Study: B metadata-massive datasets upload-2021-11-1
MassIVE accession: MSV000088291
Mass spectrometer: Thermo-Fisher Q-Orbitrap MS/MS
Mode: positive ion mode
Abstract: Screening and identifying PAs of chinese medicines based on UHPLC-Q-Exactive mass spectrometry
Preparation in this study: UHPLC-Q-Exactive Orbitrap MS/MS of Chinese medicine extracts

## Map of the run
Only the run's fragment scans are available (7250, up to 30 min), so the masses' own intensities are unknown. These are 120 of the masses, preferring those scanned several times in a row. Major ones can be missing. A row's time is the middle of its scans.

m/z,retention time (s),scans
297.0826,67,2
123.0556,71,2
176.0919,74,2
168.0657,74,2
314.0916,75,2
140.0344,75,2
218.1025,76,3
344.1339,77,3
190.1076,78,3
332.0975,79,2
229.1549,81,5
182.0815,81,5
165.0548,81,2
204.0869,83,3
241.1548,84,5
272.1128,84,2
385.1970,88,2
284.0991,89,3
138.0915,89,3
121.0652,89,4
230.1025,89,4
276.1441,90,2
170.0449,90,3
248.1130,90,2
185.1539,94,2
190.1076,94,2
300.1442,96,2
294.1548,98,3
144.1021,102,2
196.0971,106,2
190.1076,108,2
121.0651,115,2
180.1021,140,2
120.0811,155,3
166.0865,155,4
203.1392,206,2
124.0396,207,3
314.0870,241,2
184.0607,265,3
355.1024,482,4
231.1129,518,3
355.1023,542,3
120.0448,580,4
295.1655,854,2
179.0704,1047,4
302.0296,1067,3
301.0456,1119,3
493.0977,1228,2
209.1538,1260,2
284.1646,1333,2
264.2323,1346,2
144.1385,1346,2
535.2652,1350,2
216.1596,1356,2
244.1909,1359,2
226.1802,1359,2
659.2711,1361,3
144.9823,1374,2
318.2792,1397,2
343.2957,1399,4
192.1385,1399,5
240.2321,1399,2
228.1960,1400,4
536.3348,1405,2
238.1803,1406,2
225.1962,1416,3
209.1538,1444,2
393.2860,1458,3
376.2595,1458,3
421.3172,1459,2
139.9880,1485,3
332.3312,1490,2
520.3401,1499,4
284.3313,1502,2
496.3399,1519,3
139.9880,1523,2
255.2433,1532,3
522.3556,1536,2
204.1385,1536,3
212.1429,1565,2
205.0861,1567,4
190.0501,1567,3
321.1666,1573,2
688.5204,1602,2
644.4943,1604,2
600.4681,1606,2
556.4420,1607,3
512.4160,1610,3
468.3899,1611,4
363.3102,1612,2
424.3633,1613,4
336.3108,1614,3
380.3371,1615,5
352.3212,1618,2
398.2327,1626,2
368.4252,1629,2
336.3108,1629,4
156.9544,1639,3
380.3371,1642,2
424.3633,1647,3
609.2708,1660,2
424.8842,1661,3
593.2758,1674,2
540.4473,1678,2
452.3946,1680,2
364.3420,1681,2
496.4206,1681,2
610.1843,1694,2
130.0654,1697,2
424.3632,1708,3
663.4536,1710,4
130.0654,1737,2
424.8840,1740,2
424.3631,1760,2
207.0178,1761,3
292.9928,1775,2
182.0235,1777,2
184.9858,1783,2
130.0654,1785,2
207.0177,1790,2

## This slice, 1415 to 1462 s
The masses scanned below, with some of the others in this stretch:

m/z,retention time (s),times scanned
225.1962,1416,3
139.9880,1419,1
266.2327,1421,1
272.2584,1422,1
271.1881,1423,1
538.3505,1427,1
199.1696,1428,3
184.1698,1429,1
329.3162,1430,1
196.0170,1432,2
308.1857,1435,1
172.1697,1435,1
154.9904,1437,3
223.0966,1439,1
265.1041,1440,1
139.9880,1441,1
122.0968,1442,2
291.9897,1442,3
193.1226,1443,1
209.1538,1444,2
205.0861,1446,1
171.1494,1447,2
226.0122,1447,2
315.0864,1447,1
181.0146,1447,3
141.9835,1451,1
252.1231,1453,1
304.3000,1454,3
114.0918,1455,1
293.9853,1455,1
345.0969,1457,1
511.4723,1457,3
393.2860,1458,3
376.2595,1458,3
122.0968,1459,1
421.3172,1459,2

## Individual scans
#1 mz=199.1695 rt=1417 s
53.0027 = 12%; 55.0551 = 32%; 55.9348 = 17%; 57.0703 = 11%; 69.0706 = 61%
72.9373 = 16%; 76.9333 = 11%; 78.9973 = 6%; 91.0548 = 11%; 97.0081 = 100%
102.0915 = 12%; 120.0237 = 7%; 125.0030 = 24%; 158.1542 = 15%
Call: Peaks explained: 69.0706 C5H9+, 55.0551 C4H7+, 53.0027 C3HO+. Ion C12H23O2+, likely [M+H]+ of C12H22O2; structure open. Much of the strong signal is not assigned to this ion.

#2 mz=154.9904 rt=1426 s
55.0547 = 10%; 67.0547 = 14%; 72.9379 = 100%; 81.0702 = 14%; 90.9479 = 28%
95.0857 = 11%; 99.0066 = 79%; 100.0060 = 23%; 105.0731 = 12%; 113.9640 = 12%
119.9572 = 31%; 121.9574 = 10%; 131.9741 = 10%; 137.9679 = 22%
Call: Likely inorganic or metal-containing ion.

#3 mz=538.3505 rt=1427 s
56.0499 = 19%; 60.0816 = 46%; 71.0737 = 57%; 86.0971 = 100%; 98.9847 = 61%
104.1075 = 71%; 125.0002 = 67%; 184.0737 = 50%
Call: Peaks explained: 184.0737 C5H15NO4P+, 125.0002 C2H6O4P+, 104.1075 C5H14NO+, 98.9847 H4O4P+, 86.0971 C5H12N+, 60.0816 C3H10N+. Ion C26H53NO8P+, likely [M+H]+ of C26H52NO8P; structure open. Likely class: Glycerophospholipids.

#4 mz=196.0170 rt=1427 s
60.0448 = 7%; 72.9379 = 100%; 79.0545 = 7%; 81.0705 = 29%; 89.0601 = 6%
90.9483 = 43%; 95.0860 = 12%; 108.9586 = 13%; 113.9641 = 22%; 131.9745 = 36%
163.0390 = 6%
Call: Likely inorganic or metal-containing ion.

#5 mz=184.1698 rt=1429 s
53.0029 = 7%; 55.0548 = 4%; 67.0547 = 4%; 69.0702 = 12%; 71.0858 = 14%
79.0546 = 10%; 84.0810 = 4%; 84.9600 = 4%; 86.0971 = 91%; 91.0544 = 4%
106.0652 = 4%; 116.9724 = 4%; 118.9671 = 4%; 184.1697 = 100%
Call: Assigned ions: 86.0971 C5H12N+, 71.0858 C5H11+. Ion C11H22NO+, likely [M+H]+ of C11H21NO; structure open.

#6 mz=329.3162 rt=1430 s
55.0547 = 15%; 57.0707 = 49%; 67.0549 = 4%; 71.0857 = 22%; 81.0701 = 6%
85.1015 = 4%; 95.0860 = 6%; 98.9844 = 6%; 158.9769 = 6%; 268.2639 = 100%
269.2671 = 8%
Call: Peaks explained: 268.2639 C17H34NO+, 71.0857 C5H11+, 57.0707 C4H9+, 55.0547 C4H7+. [M+H]+ of C19H40N2O2; probably N,N-dimethyl-3-(tetradecanoylamino)propan-1-amine oxide, CCCCCCCCCCCCCC(=O)NCCC[N+](C)(C)[O-] or a near isomer.

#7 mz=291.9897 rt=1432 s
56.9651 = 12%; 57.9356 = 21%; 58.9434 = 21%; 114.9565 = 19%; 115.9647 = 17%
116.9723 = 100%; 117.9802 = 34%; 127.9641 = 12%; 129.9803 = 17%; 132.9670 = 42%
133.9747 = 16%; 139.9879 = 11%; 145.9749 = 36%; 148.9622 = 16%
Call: Likely inorganic or metal-containing ion.

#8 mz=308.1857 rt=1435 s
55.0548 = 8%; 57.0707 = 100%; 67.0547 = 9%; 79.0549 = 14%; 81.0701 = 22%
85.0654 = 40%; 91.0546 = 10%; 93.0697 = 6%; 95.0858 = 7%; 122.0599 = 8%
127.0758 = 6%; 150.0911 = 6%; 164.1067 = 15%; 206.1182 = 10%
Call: Ion formula C17H26NO4+; adduct and structure open.

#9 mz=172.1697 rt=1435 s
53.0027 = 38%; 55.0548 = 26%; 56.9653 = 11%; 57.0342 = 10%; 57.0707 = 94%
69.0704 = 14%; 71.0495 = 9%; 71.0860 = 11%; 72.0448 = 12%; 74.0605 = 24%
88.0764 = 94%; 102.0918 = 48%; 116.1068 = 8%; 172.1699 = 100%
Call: Peaks explained: 88.0764 C4H10NO+, 57.0707 C4H9+. Likely Decanamide, CCCCCCCCCC(N)=O (C10H21NO, [M+H]+). Likely class: Fatty Acyls.
Possible structures for C10H21NO [M+H]+ (probability):
- Decanamide, CCCCCCCCCC(N)=O: 0.71
- something else: 0.29

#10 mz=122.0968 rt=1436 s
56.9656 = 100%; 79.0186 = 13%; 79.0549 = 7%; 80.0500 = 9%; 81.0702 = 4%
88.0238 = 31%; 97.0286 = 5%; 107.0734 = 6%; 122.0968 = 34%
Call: Tentative composition C8H12N+. This scan alone may not settle the call. Much of the strong signal is not assigned to this ion.

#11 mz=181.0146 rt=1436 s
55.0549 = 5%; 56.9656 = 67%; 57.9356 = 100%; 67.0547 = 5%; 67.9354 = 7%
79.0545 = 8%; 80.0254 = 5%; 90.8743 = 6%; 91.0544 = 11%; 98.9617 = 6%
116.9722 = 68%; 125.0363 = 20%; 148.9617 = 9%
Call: Likely inorganic or metal-containing ion.

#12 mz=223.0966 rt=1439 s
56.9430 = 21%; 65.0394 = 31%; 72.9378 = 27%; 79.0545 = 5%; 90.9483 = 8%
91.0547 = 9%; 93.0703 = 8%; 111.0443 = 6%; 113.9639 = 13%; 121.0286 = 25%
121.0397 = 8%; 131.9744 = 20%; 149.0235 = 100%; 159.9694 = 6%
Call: Assigned product ions: 149.0235 C8H5O3+, 121.0286 C7H5O2+, 65.0394 C5H5+. Ion C12H15O4+, likely [M+H]+ of C12H14O4; structure open.

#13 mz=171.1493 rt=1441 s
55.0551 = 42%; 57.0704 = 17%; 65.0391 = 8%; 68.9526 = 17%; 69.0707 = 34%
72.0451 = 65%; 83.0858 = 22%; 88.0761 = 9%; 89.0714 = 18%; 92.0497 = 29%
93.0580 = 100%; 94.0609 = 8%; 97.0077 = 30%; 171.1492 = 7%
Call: Fragments: 72.0451 C3H6NO+, 69.0707 C5H9+, 55.0551 C4H7+. Ion C9H19N2O+, likely [M+H]+ of C9H18N2O; structure open.
Possible structures for C9H18N2O [M+H]+ (probability):
- 3-Cyclohexyl-1,1-dimethylurea, CN(C)C(=O)NC1CCCCC1: 0.46
- something else: 0.54

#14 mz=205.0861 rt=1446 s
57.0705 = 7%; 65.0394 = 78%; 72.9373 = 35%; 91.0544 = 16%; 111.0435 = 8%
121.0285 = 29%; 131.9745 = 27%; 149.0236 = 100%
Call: Mass differences fit C4H8 to 149.0236. Fragment formulas: 149.0236 C8H5O3+, 121.0285 C7H5O2+, 111.0435 C6H7O2+, 91.0544 C7H7+, 65.0394 C5H5+, 57.0705 C4H9+. [M+H-H2O]+ of C12H14O4; probably Monobutyl phthalate, CCCCOC(=O)c1ccccc1C(=O)O or a near isomer. Likely class: Benzene and substituted derivatives.
Possible structures for C12H14O4 [M+H-H2O]+ (probability):
- Monobutyl phthalate, CCCCOC(=O)c1ccccc1C(=O)O: 0.46
- something else: 0.54

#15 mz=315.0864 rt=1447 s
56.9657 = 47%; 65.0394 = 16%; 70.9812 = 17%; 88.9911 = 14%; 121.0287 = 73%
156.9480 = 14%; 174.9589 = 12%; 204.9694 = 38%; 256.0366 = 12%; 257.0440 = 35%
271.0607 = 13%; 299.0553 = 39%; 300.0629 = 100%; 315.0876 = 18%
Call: Assigned ions: 299.0553 C16H11O6+, 271.0607 C15H11O5+, 121.0287 C7H5O2+, 65.0394 C5H5+. [M+H]+ of C17H14O6; probably Jaranol, COc1cc(O)c2c(=O)c(OC)c(-c3ccc(O)cc3)oc2c1 or a near isomer. Likely class: Flavonoids.
Possible structures for C17H14O6 [M+H]+ (probability):
- Jaranol, COc1cc(O)c2c(=O)c(OC)c(-c3ccc(O)cc3)oc2c1: 0.21
- 5,7,4'-Trihydroxy-3-methoxy-6-methylflavone, COc1c(-c2ccc(O)cc2)oc2cc(O)c(C)c(O)c2c1=O: 0.04
- something else: 0.75

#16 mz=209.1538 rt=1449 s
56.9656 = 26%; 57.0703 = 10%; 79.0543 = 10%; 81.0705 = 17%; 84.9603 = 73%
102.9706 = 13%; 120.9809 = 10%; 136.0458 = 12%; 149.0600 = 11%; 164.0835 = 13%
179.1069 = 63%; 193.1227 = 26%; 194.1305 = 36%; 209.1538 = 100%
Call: Assigned product ions: 193.1227 C12H17O2+, 179.1069 C11H15O2+, 81.0705 C6H9+, 79.0543 C6H7+. Tentative composition C13H21O2+.

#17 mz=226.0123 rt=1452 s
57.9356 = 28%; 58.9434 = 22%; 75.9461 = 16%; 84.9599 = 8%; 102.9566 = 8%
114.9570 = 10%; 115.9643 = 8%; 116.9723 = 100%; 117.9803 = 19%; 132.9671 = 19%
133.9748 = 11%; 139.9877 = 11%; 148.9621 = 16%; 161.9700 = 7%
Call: Likely inorganic or metal-containing ion.

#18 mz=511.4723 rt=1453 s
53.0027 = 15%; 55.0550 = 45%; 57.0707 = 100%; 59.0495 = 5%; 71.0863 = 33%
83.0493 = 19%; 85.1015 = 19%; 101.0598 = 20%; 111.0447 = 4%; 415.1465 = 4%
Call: Assigned product ions: 101.0598 C5H9O2+, 71.0863 C5H11+, 57.0707 C4H9+, 55.0550 C4H7+. Tentative composition C32H63O4+. Likely class: Fatty Acyls.

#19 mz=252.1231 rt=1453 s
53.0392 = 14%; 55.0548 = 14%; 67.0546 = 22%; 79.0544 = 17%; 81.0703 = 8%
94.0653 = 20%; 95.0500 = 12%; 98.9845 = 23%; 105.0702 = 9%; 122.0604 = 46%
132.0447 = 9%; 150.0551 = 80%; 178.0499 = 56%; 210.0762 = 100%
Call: Fragments: 210.0762 C10H12NO4+, 178.0499 C9H8NO3+, 150.0551 C8H8NO2+, 122.0604 C7H8NO+. Ion C13H18NO4+, likely [M+H]+ of C13H17NO4; structure open.

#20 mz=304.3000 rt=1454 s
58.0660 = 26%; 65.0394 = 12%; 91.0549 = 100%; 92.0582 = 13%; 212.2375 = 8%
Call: Assigned product ions: 212.2375 C14H30N+, 91.0549 C7H7+, 65.0394 C5H5+, 58.0660 C3H8N+. [M]+ of C21H38N: Benzododecinium, CCCCCCCCCCCC[N+](C)(C)Cc1ccccc1, or an isomer much like it. Likely class: Benzene and substituted derivatives.
Possible structures for C21H38N [M]+ (probability):
- Benzododecinium, CCCCCCCCCCCC[N+](C)(C)Cc1ccccc1: 0.48
- something else: 0.52

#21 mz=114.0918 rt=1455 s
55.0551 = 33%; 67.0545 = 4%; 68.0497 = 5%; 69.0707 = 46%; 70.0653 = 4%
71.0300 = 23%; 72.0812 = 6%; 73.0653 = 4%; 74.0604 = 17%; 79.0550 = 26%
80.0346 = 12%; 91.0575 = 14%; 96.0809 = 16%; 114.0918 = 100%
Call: Mass differences fit H2O to 96.0809, H2O + NH3 to 79.0550, C2H2O to 72.0812, CH3NO to 69.0707. Fragments: 96.0809 C6H10N+, 79.0550 C6H7+, 74.0604 C3H8NO+, 72.0812 C4H10N+, 69.0707 C5H9+, 55.0551 C4H7+. Tentatively Caprolactam, OC1=NCCCCC1 (C6H11NO, [M+H]+).
Possible structures for C6H11NO [M+H]+ (probability):
- Caprolactam, OC1=NCCCCC1: 0.67
- Cyclohexanone oxime, ON=C1CCCCC1: 0.07
- something else: 0.26

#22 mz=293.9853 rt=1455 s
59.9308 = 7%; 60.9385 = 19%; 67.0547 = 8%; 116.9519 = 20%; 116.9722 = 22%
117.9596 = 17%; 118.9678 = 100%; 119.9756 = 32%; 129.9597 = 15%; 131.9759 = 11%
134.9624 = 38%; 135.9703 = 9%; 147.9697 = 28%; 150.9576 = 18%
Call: Likely inorganic or metal-containing ion.

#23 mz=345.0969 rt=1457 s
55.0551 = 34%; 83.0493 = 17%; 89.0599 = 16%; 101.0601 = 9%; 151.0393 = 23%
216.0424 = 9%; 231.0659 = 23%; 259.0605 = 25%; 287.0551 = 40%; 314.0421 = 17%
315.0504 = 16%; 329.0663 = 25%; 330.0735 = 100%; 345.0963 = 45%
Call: Assigned ions: 287.0551 C15H11O6+, 55.0551 C4H7+. [M+H]+ of C18H16O7: Pachypodol, COc1cc(O)c2c(=O)c(OC)c(-c3ccc(O)c(OC)c3)oc2c1, or an isomer much like it. Likely class: Flavonoids.
Possible structures for C18H16O7 [M+H]+ (probability):
- Pachypodol, COc1cc(O)c2c(=O)c(OC)c(-c3ccc(O)c(OC)c3)oc2c1: 0.48
- Ayanin, COc1cc(O)c2c(=O)c(OC)c(-c3ccc(OC)c(O)c3)oc2c1: 0.30
- 6-C-Methylquercetin 3,3'-dimethyl ether, COc1cc(-c2oc3cc(O)c(C)c(O)c3c(=O)c2OC)ccc1O: 0.03
- something else: 0.19

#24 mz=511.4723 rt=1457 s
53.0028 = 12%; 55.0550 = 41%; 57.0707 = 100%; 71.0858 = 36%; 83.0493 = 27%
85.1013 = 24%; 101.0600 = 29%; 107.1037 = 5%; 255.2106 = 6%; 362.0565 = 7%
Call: Fragments: 101.0600 C5H9O2+, 85.1013 C6H13+, 83.0493 C5H7O+, 71.0858 C5H11+, 57.0707 C4H9+, 55.0550 C4H7+. Tentative composition C32H63O4+. Likely class: Fatty Acyls.

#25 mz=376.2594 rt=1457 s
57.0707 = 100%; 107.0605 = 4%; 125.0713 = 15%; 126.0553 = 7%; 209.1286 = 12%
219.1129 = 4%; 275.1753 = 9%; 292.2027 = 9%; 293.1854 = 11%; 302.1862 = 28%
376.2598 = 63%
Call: Fragment formulas: 302.1862 C17H24N3O2+, 209.1286 C11H17N2O2+, 125.0713 C6H9N2O+, 57.0707 C4H9+. Likely CC(C)(C)C(=O)Nc1cc(NC(=O)C(C)(C)C)cc(NC(=O)C(C)(C)C)c1 (C21H33N3O3, [M+H]+). Likely class: Benzene and substituted derivatives.
Possible structures for C21H33N3O3 [M+H]+ (probability):
- CC(C)(C)C(=O)Nc1cc(NC(=O)C(C)(C)C)cc(NC(=O)C(C)(C)C)c1: 0.74
- something else: 0.26

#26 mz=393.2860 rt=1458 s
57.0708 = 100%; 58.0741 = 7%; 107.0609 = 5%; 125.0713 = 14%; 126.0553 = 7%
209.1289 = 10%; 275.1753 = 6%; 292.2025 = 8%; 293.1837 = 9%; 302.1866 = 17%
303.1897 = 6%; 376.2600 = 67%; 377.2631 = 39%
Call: Appears at about the same time as scan 25, and together they fit one molecule, C21H33N3O3, as [M+H]+ there and [M+NH4]+ here. Mass differences fit NH3 to 376.2600. Assigned product ions: 376.2600 C21H34N3O3+, 57.0708 C4H9+. Tentatively CC(C)(C)C(=O)Nc1cc(NC(=O)C(C)(C)C)cc(NC(=O)C(C)(C)C)c1 (C21H33N3O3, [M+NH4]+).
Possible structures for C21H33N3O3 [M+NH4]+ (probability):
- CC(C)(C)C(=O)Nc1cc(NC(=O)C(C)(C)C)cc(NC(=O)C(C)(C)C)c1: 0.68
- CC(C)CC(=O)Nc1cc(NC(=O)C(C)(C)C)cc(NC(=O)C(C)(C)C)c1: 0.03
- something else: 0.29

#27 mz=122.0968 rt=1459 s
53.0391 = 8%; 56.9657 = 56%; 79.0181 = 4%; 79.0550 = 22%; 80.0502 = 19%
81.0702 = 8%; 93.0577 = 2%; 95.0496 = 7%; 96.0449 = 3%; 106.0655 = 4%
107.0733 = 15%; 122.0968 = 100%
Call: Mass differences fit C3H6 to 80.0502. Assigned product ions: 80.0502 C5H6N+, 79.0550 C6H7+, 53.0391 C4H5+. Ion formula C8H12N+; adduct and structure open. Likely class: Pyridines and derivatives.

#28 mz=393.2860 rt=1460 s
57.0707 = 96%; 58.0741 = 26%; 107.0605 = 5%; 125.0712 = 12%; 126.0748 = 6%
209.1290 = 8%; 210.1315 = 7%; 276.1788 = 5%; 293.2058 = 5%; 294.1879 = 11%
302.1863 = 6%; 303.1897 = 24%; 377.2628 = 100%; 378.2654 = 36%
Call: Appears at about the same time as scan 25, and together they fit one molecule, C21H33N3O3, as [M+H]+ there and [M+NH4]+ here. The ion is then C21H37N4O3+.

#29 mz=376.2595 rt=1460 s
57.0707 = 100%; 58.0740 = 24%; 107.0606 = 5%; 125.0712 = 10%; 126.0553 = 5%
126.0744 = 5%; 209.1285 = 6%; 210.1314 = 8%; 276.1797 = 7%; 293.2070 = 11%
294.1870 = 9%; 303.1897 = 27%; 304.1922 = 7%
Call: Fragments: 209.1285 C11H17N2O2+, 126.0553 C6H8NO2+, 125.0712 C6H9N2O+, 107.0606 C6H7N2+, 57.0707 C4H9+. Tentatively CC(C)(C)C(=O)Nc1cc(NC(=O)C(C)(C)C)cc(NC(=O)C(C)(C)C)c1 (C21H33N3O3, [M+H]+).
Possible structures for C21H33N3O3 [M+H]+ (probability):
- CC(C)(C)C(=O)Nc1cc(NC(=O)C(C)(C)C)cc(NC(=O)C(C)(C)C)c1: 0.50
- CC(C)(C)C(=O)Nc1ccc(NC(=O)C(C)(C)C)c(NC(=O)C(C)(C)C)c1: 0.06
- CC(C)(C)C(=O)Nc1cccc(NC(=O)C(C)(C)C)c1NC(=O)C(C)(C)C: 0.05
- CC(C)CC(=O)Nc1cc(NC(=O)C(C)(C)C)cc(NC(=O)C(C)(C)C)c1: 0.04
- N-[3,5-bis(2-methylbutanoylamino)phenyl]-2-methylbutanamide, CCC(C)C(=O)Nc1cc(NC(=O)C(C)CC)cc(NC(=O)C(C)CC)c1: 0.04
- something else: 0.31

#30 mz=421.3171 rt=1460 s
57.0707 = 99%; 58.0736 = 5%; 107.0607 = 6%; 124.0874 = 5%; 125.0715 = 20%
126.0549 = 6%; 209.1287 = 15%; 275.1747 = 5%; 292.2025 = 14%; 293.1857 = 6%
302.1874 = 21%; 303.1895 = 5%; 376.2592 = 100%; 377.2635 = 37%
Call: Mass differences fit C2H7N to 376.2592. Assigned product ions: 292.2025 C16H26N3O2+, 209.1287 C11H17N2O2+, 126.0549 C6H8NO2+, 125.0715 C6H9N2O+, 107.0607 C6H7N2+, 57.0707 C4H9+. Tentative composition C23H41N4O3+.

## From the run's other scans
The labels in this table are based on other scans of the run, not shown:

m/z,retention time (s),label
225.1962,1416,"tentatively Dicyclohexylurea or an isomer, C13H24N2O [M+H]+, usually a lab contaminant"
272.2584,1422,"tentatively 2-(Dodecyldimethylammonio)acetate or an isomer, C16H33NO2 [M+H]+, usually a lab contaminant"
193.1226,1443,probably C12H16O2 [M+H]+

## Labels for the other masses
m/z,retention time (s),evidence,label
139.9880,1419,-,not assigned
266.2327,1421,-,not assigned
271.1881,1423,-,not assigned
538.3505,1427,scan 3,probably C26H52NO8P [M+H]+
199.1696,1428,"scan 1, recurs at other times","probably C12H22O2 [M+H]+ (the spectrum may be mixed) (perhaps background, or a peak's tail)"
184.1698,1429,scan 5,probably C11H21NO [M+H]+
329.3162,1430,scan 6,"likely N,N-dimethyl-3-(tetradecanoylamino)propan-1-amine oxide or an isomer, C19H40N2O2 [M+H]+, usually a lab contaminant"
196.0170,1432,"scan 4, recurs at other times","probably an inorganic or metal-containing ion (perhaps background, or a peak's tail)"
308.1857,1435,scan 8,C17H26NO4+
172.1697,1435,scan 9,"likely Decanamide, C10H21NO [M+H]+"
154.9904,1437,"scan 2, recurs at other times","probably an inorganic or metal-containing ion (perhaps background, or a peak's tail)"
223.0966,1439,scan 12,probably C12H14O4 [M+H]+
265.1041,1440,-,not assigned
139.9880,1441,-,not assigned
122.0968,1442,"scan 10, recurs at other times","tentatively C8H12N+ (the spectrum may be mixed) (perhaps background, or a peak's tail)"
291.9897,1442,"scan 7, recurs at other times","probably an inorganic or metal-containing ion (perhaps background, or a peak's tail)"
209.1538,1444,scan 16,tentatively C13H21O2+
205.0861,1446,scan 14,"likely Monobutyl phthalate or an isomer, C12H14O4 [M+H-H2O]+, usually a lab contaminant"
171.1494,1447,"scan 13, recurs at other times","probably C9H18N2O [M+H]+ (perhaps background, or a peak's tail)"
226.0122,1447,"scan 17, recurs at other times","probably an inorganic or metal-containing ion (perhaps background, or a peak's tail)"
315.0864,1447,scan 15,"likely Jaranol or an isomer, C17H14O6 [M+H]+"
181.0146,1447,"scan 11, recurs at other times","probably an inorganic or metal-containing ion (perhaps background, or a peak's tail)"
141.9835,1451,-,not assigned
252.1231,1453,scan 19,probably C13H17NO4 [M+H]+
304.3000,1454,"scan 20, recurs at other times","Benzododecinium or an isomer, C21H38N [M]+, usually a lab contaminant (perhaps background, or a peak's tail)"
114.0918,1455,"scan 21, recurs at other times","tentatively Caprolactam, C6H11NO [M+H]+, usually a lab contaminant (perhaps background, or a peak's tail)"
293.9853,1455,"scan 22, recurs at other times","probably an inorganic or metal-containing ion (perhaps background, or a peak's tail)"
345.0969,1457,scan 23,"Pachypodol or an isomer, C18H16O7 [M+H]+"
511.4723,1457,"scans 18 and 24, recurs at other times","tentatively C32H63O4+ (perhaps background, or a peak's tail)"
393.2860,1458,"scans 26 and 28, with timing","probably [M+NH4]+ of the molecule that gives 376.2595 (C21H33N3O3), usually a lab contaminant"
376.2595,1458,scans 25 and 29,"likely CC(C)(C)C(=O)Nc1cc(NC(=O)C(C)(C)C)cc(NC(=O)C(C)(C)C)c1, C21H33N3O3 [M+H]+, usually a lab contaminant"
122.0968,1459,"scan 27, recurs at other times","C8H12N+ (perhaps background, or a peak's tail)"
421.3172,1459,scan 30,tentatively C23H41N4O3+

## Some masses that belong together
- At 1458 s, 2 masses probably come from one molecule, likely CC(C)(C)C(=O)Nc1cc(NC(=O)C(C)(C)C)cc(NC(=O)C(C)(C)C)c1 (C21H33N3O3), usually a lab contaminant: 376.2595 [M+H]+ and 393.2860 [M+NH4]+.